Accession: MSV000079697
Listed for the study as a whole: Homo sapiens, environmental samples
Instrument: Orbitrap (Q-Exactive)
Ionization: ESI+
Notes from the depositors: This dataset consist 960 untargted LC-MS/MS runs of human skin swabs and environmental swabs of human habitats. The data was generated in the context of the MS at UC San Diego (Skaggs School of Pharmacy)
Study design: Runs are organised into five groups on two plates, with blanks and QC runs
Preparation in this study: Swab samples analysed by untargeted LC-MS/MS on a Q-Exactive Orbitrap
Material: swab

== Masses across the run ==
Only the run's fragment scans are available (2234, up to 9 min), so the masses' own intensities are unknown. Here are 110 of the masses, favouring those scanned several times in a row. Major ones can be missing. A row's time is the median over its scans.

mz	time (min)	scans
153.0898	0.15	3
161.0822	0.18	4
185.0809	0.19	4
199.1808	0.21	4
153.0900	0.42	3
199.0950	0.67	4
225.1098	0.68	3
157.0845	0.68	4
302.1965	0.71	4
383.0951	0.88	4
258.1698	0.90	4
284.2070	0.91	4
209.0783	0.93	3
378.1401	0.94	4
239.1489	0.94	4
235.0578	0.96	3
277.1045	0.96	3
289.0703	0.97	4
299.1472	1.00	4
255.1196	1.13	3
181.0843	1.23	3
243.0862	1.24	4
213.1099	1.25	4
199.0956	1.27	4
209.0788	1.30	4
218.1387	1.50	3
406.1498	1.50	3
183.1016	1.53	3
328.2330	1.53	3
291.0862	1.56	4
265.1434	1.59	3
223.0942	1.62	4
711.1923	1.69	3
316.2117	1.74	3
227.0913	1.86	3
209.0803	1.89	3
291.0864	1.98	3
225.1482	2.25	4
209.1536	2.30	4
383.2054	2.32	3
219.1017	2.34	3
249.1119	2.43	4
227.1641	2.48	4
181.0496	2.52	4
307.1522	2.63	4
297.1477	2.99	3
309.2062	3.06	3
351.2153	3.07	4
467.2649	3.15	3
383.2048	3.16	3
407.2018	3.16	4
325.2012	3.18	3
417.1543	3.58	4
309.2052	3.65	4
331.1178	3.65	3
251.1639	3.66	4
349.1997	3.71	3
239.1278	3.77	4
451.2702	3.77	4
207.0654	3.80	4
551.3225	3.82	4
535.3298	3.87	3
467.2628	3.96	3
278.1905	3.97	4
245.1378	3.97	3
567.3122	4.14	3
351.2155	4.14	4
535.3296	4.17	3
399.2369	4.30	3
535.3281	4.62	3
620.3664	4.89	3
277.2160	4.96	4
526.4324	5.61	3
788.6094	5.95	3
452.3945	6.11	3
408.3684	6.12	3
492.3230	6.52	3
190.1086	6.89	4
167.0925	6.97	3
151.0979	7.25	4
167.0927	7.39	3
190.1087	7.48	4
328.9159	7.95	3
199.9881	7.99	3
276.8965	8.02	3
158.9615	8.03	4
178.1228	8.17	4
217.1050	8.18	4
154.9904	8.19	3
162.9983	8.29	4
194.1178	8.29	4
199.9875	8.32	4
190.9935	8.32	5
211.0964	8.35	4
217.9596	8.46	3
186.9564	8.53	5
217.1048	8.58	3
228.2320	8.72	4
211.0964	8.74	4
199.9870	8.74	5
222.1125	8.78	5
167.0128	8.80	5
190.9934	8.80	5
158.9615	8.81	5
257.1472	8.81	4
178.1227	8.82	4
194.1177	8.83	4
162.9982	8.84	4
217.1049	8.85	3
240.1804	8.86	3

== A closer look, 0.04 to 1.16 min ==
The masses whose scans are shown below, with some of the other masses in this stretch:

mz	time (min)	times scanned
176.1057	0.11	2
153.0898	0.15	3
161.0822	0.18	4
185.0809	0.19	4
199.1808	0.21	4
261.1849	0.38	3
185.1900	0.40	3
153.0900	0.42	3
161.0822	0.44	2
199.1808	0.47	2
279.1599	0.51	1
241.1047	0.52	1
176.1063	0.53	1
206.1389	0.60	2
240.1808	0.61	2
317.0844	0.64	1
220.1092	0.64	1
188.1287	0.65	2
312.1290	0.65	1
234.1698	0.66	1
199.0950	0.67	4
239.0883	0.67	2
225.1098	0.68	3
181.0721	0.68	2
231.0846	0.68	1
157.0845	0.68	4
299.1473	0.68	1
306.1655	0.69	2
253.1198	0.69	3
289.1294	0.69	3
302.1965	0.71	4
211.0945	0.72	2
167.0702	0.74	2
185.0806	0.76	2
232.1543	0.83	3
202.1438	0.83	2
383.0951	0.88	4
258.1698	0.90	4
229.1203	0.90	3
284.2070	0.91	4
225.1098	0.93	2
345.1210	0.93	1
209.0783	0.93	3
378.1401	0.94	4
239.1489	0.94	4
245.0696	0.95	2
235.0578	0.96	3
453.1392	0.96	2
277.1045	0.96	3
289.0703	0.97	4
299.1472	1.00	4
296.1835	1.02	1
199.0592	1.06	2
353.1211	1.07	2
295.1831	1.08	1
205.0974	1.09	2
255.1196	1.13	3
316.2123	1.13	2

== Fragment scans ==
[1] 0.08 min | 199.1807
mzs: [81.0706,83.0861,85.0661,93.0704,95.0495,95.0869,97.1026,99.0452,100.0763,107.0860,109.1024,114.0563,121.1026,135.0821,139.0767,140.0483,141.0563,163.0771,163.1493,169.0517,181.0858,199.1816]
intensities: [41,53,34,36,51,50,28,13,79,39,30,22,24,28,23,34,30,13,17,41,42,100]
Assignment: Composition C11H23N2O+; not identified further. This ion alone may not settle the call.

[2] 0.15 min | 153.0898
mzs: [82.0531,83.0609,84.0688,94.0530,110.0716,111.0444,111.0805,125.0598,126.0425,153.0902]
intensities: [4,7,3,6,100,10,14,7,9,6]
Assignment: Likely formula C9H12O2 ([M+H]+, ion C9H13O2+).

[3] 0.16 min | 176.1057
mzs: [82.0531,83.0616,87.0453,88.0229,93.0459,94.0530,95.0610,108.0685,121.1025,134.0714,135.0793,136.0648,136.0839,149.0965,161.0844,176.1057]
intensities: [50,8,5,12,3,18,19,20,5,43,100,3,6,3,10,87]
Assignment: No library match. Formula: undetermined. By mass alone: 134.0714 C7H8N3+.

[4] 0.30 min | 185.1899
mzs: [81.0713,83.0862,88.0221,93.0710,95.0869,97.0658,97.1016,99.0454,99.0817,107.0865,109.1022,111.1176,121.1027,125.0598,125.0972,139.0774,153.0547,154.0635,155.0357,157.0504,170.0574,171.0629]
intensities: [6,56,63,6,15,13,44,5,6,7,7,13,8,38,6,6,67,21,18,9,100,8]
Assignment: Likely formula C12H24O ([M+H]+, ion C12H25O+). Much of the strong signal is not assigned to this ion.

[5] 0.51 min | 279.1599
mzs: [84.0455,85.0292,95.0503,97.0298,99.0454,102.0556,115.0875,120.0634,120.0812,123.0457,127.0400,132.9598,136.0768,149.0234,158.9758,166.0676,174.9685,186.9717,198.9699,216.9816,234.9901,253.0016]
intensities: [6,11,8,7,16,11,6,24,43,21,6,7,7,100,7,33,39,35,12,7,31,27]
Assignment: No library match. Formula: undetermined. By mass alone: 120.0812 C8H10N+, 102.0556 C4H8NO2+. Commonly read as 120.0812 (phenylalanine immonium), though other structures fit.

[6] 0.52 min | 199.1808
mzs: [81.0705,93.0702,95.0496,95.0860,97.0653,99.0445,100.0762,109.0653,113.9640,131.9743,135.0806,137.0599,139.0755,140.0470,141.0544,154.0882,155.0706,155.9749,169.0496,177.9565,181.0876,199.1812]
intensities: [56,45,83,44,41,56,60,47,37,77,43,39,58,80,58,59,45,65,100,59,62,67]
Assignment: Best ion formula, uncertain: C11H23N2O+. This ion alone may not settle the call. Much of the strong signal is not assigned to this ion.

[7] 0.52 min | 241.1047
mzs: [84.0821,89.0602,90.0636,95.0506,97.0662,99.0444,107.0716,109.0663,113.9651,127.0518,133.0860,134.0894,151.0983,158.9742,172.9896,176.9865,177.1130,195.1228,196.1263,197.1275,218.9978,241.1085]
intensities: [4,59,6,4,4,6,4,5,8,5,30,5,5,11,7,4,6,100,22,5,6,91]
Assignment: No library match. Formula: undetermined. By mass alone: 133.0860 C6H13O3+, 99.0444 C5H7O2+, 89.0602 C4H9O2+. Commonly read as 133.0860 (polyethylene glycol unit), 89.0602 (polyethylene glycol unit), though other structures fit.

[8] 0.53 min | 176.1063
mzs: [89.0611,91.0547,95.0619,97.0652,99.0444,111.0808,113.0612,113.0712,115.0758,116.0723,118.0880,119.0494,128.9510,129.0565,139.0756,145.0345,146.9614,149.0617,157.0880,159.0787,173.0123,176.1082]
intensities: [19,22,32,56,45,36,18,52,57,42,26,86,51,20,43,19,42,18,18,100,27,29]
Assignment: Best ion formula, uncertain: C11H14NO+. A better scan would help confirm this. Much of the strong signal is not assigned to this ion.

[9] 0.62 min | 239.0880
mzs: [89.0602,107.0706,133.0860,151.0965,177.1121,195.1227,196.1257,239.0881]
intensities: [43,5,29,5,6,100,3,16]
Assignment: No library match. Formula: undetermined. By mass alone: 133.0860 C6H13O3+, 107.0706 C4H11O3+, 89.0602 C4H9O2+. Commonly read as 133.0860 (polyethylene glycol unit), 89.0602 (polyethylene glycol unit), though other structures fit.

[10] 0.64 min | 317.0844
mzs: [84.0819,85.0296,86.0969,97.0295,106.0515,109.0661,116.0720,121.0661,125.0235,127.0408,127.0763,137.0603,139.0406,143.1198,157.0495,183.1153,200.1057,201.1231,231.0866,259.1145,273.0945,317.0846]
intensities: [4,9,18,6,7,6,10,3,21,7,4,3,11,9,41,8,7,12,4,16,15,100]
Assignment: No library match. Formula: undetermined. Mass differences fit CO2 to 273.0945. By mass alone: 137.0603 C8H9O2+, 125.0235 C6H5O3+, 86.0969 C5H12N+. Commonly read as 86.0969 (leucine or isoleucine immonium), though other structures fit.

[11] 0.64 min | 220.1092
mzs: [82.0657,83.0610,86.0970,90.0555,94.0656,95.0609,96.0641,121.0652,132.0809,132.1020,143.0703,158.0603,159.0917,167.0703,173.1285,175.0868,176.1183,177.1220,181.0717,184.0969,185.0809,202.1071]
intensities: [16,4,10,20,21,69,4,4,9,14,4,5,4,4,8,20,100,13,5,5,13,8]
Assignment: Likely formula C11H13N3O2 ([M+H]+, ion C11H14N3O2+).
Peak assignments: 82.0657 = C5H8N+; 90.0555 = C3H8NO2+; 94.0656 = C6H8N+; 95.0609 = C5H7N2+; 132.0809 = C9H10N+ (C2H4N2O2 lost); 158.0603 = C10H8NO+ (CH6N2O lost); 175.0868 = C10H11N2O+ (CH3NO lost); 176.1183 = C10H14N3+ (CO2 lost)

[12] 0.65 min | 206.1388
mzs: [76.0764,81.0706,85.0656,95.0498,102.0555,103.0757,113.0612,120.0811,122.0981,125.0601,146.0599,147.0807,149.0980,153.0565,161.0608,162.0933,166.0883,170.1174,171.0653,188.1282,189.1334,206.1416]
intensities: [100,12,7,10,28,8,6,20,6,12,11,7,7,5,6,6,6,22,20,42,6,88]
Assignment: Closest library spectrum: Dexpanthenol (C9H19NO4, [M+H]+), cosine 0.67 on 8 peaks; too weak to name it. Formula candidates: C9H20NO4+ 0.94. Top candidate: [M+H]+ of C9H19NO4. If C9H20NO4+: assigned product ions: 188.1282 C9H18NO3+, 170.1174 C9H16NO2+, 125.0601 C7H9O2+, 120.0811 C8H10N+, 103.0757 C5H11O2+, 102.0555 C4H8NO2+, 95.0498 C6H7O+, 85.0656 C5H9O+, 81.0706 C6H9+, 76.0764 C3H10NO+. Mass differences fit H2O to 188.1282, 2 H2O to 170.1174.

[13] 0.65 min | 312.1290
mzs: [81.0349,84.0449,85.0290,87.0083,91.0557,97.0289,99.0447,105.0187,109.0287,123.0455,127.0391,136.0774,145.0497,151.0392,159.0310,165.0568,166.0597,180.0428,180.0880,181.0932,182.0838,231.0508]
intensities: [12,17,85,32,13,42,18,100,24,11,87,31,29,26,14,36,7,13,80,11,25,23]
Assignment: Likely formula C11H18O9 ([M+NH4]+, ion C11H22NO9+). Likely class: Organooxygen compounds.
Peak assignments: 85.0290 = C4H5O2+; 87.0083 = C3H3O3+; 97.0289 = C5H5O2+; 99.0447 = C5H7O2+; 105.0187 = C3H5O4+; 109.0287 = C6H5O2+; 127.0391 = C6H7O3+; 145.0497 = C6H9O4+; 151.0392 = C8H7O3+; 159.0310 = C9H5NO2+•; 180.0428 = C9H8O4+•; 231.0508 = C9H11O7+
Chance of each structure for C11H18O9 [M+NH4]+: CCOC1OC(COC(=O)CC(=O)O)C(O)C(O)C1O (in silico): 0.19; other: 0.81

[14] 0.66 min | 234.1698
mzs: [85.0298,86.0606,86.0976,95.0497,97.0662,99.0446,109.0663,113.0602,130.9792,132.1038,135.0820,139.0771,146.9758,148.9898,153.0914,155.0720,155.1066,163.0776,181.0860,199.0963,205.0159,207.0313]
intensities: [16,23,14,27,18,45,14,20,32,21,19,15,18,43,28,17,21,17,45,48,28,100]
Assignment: Best ion formula, uncertain: C11H24NO4+. Much of the strong signal is not assigned to this ion.

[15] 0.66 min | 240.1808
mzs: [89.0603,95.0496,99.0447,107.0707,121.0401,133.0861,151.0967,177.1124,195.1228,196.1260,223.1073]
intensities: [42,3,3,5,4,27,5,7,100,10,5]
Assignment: [M+NH4]+ of C10H22O5, probably 3,6,9,12-Tetraoxatetradecan-1-ol, CCOCCOCCOCCOCCO. Likely class: Organooxygen compounds.
Peak assignments: 89.0603 = C4H9O2+; 107.0707 = C4H11O3+ from *OCCOCCO; 151.0967 = C6H15O4+ from *OCCOCCOCCO; 177.1124 = C8H17O4+; 195.1228 = C8H19O5+ (C2H7N lost)
Chance of each structure for C10H22O5 [M+NH4]+: 3,6,9,12-Tetraoxatetradecan-1-ol, CCOCCOCCOCCOCCO: 0.71; other: 0.29

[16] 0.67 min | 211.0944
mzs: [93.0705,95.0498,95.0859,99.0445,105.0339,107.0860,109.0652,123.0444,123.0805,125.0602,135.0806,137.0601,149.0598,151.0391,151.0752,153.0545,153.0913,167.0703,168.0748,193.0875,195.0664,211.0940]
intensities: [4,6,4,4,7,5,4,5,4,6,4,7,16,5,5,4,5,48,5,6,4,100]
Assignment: Best ion formula, uncertain: C9H16NaO4+. A better scan would help confirm this.

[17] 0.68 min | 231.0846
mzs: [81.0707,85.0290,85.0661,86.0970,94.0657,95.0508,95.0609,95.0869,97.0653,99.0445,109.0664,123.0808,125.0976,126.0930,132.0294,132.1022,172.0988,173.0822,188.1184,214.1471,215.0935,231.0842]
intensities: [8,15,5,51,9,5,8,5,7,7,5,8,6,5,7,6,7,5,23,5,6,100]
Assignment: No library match. Formula: undetermined. By mass alone: 95.0609 C5H7N2+, 94.0657 C6H8N+.

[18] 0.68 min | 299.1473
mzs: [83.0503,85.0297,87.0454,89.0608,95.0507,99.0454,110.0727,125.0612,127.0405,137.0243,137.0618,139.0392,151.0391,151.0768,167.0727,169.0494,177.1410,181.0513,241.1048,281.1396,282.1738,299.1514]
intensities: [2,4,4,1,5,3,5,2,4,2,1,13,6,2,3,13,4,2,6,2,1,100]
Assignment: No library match. Formula: undetermined. By mass alone: 139.0392 C7H7O3+.

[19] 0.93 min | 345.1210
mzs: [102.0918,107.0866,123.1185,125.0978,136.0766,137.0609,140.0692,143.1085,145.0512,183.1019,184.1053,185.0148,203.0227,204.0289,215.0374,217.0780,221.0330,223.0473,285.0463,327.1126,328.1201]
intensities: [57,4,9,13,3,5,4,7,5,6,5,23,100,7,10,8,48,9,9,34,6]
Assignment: C14H14FN8O2+ fits the precursor's mass; [M+H]+ of C14H13FN8O2. Structure not assigned.
Peak assignments: 327.1126 = C14H12FN8O+ (H2O lost)

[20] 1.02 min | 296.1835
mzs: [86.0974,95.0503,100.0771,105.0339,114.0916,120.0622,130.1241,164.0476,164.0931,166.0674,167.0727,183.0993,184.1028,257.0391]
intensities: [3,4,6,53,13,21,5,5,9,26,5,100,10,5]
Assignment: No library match. Formula: undetermined. By mass alone: 164.0931 C7H10N5+, 114.0916 C6H12NO+.

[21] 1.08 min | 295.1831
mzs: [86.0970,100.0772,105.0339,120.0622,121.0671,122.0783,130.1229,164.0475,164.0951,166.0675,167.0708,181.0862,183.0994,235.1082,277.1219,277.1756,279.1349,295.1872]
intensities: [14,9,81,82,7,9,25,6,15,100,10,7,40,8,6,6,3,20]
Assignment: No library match. Formula: undetermined. By mass alone: 130.1229 C7H16NO+, 86.0970 C5H12N+.

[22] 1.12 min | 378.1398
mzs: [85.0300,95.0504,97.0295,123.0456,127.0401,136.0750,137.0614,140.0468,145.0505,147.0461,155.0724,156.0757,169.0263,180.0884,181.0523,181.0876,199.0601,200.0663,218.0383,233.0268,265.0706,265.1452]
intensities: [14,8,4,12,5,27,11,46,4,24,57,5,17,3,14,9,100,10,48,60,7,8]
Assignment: Composition C15H24NO10+; not identified further.
Peak assignments: 140.0468 = C7H8O3+•; 145.0505 = C6H9O4+; 155.0724 = C11H9N+•; 181.0523 = C12H7NO+•; 199.0601 = C9H11O5+; 265.0706 = C13H13O6+

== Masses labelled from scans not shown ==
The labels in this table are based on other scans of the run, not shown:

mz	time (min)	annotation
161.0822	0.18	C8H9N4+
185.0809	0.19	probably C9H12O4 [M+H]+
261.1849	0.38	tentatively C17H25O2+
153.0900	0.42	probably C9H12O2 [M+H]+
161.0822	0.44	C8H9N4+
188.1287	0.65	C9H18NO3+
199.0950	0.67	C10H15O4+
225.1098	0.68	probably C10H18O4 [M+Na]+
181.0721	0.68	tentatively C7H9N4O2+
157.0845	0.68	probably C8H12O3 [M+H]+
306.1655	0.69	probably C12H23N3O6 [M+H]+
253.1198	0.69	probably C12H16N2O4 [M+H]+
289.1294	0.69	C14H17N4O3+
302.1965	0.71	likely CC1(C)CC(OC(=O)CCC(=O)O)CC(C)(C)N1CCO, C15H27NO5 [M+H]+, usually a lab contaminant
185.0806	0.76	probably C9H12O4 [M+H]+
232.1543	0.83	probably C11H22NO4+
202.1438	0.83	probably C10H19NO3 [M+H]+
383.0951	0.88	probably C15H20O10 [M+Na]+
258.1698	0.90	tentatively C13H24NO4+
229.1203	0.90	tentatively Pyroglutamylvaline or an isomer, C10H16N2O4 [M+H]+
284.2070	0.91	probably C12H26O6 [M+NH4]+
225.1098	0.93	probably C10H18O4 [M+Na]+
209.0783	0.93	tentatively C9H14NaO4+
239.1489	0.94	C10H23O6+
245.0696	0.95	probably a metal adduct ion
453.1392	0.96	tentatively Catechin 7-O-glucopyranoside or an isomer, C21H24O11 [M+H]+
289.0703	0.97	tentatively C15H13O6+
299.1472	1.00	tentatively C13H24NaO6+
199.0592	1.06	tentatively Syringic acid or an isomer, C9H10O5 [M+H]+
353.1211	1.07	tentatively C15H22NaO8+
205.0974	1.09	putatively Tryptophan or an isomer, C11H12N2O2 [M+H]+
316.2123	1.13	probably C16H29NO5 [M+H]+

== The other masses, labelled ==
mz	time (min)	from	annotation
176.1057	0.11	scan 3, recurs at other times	unlabelled (perhaps background, or a peak's tail)
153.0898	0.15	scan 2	probably C9H12O2 [M+H]+
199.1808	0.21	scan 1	probably C11H23N2O+
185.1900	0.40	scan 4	probably C12H24O [M+H]+ (the spectrum may be mixed)
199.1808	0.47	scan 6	tentatively C11H23N2O+ (the spectrum may be mixed)
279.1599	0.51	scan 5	unlabelled
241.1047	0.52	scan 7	unlabelled
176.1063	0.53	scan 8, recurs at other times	tentatively C11H14NO+ (the spectrum may be mixed) (perhaps background, or a peak's tail)
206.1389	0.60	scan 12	unlabelled
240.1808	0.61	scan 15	likely 3,6,9,12-Tetraoxatetradecan-1-ol, C10H22O5 [M+NH4]+, usually a lab contaminant
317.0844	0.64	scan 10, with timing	probably [M+Na]+ of the molecule that gives 312.1290 (C11H18O9)
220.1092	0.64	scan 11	probably C11H13N3O2 [M+H]+
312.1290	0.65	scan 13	probably C11H18O9 [M+NH4]+
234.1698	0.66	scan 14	tentatively C11H24NO4+ (the spectrum may be mixed)
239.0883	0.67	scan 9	unlabelled
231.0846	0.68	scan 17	unlabelled
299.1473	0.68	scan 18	unlabelled
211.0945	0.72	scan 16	tentatively C9H16NaO4+
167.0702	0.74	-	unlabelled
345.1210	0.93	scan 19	probably C14H13FN8O2 [M+H]+
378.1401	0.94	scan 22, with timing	probably [M+NH4]+ of the molecule that gives 383.0951 (C15H20O10)
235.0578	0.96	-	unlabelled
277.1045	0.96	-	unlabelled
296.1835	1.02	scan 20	unlabelled
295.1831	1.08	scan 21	unlabelled
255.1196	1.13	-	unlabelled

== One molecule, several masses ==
- At 0.65 min, 2 masses probably come from one molecule, C11H18O9: 312.1290 [M+NH4]+ and 317.0844 [M+Na]+.
- At 0.88 min, 2 masses probably come from one molecule, C15H20O10: 383.0951 [M+Na]+ and 378.1401 [M+NH4]+.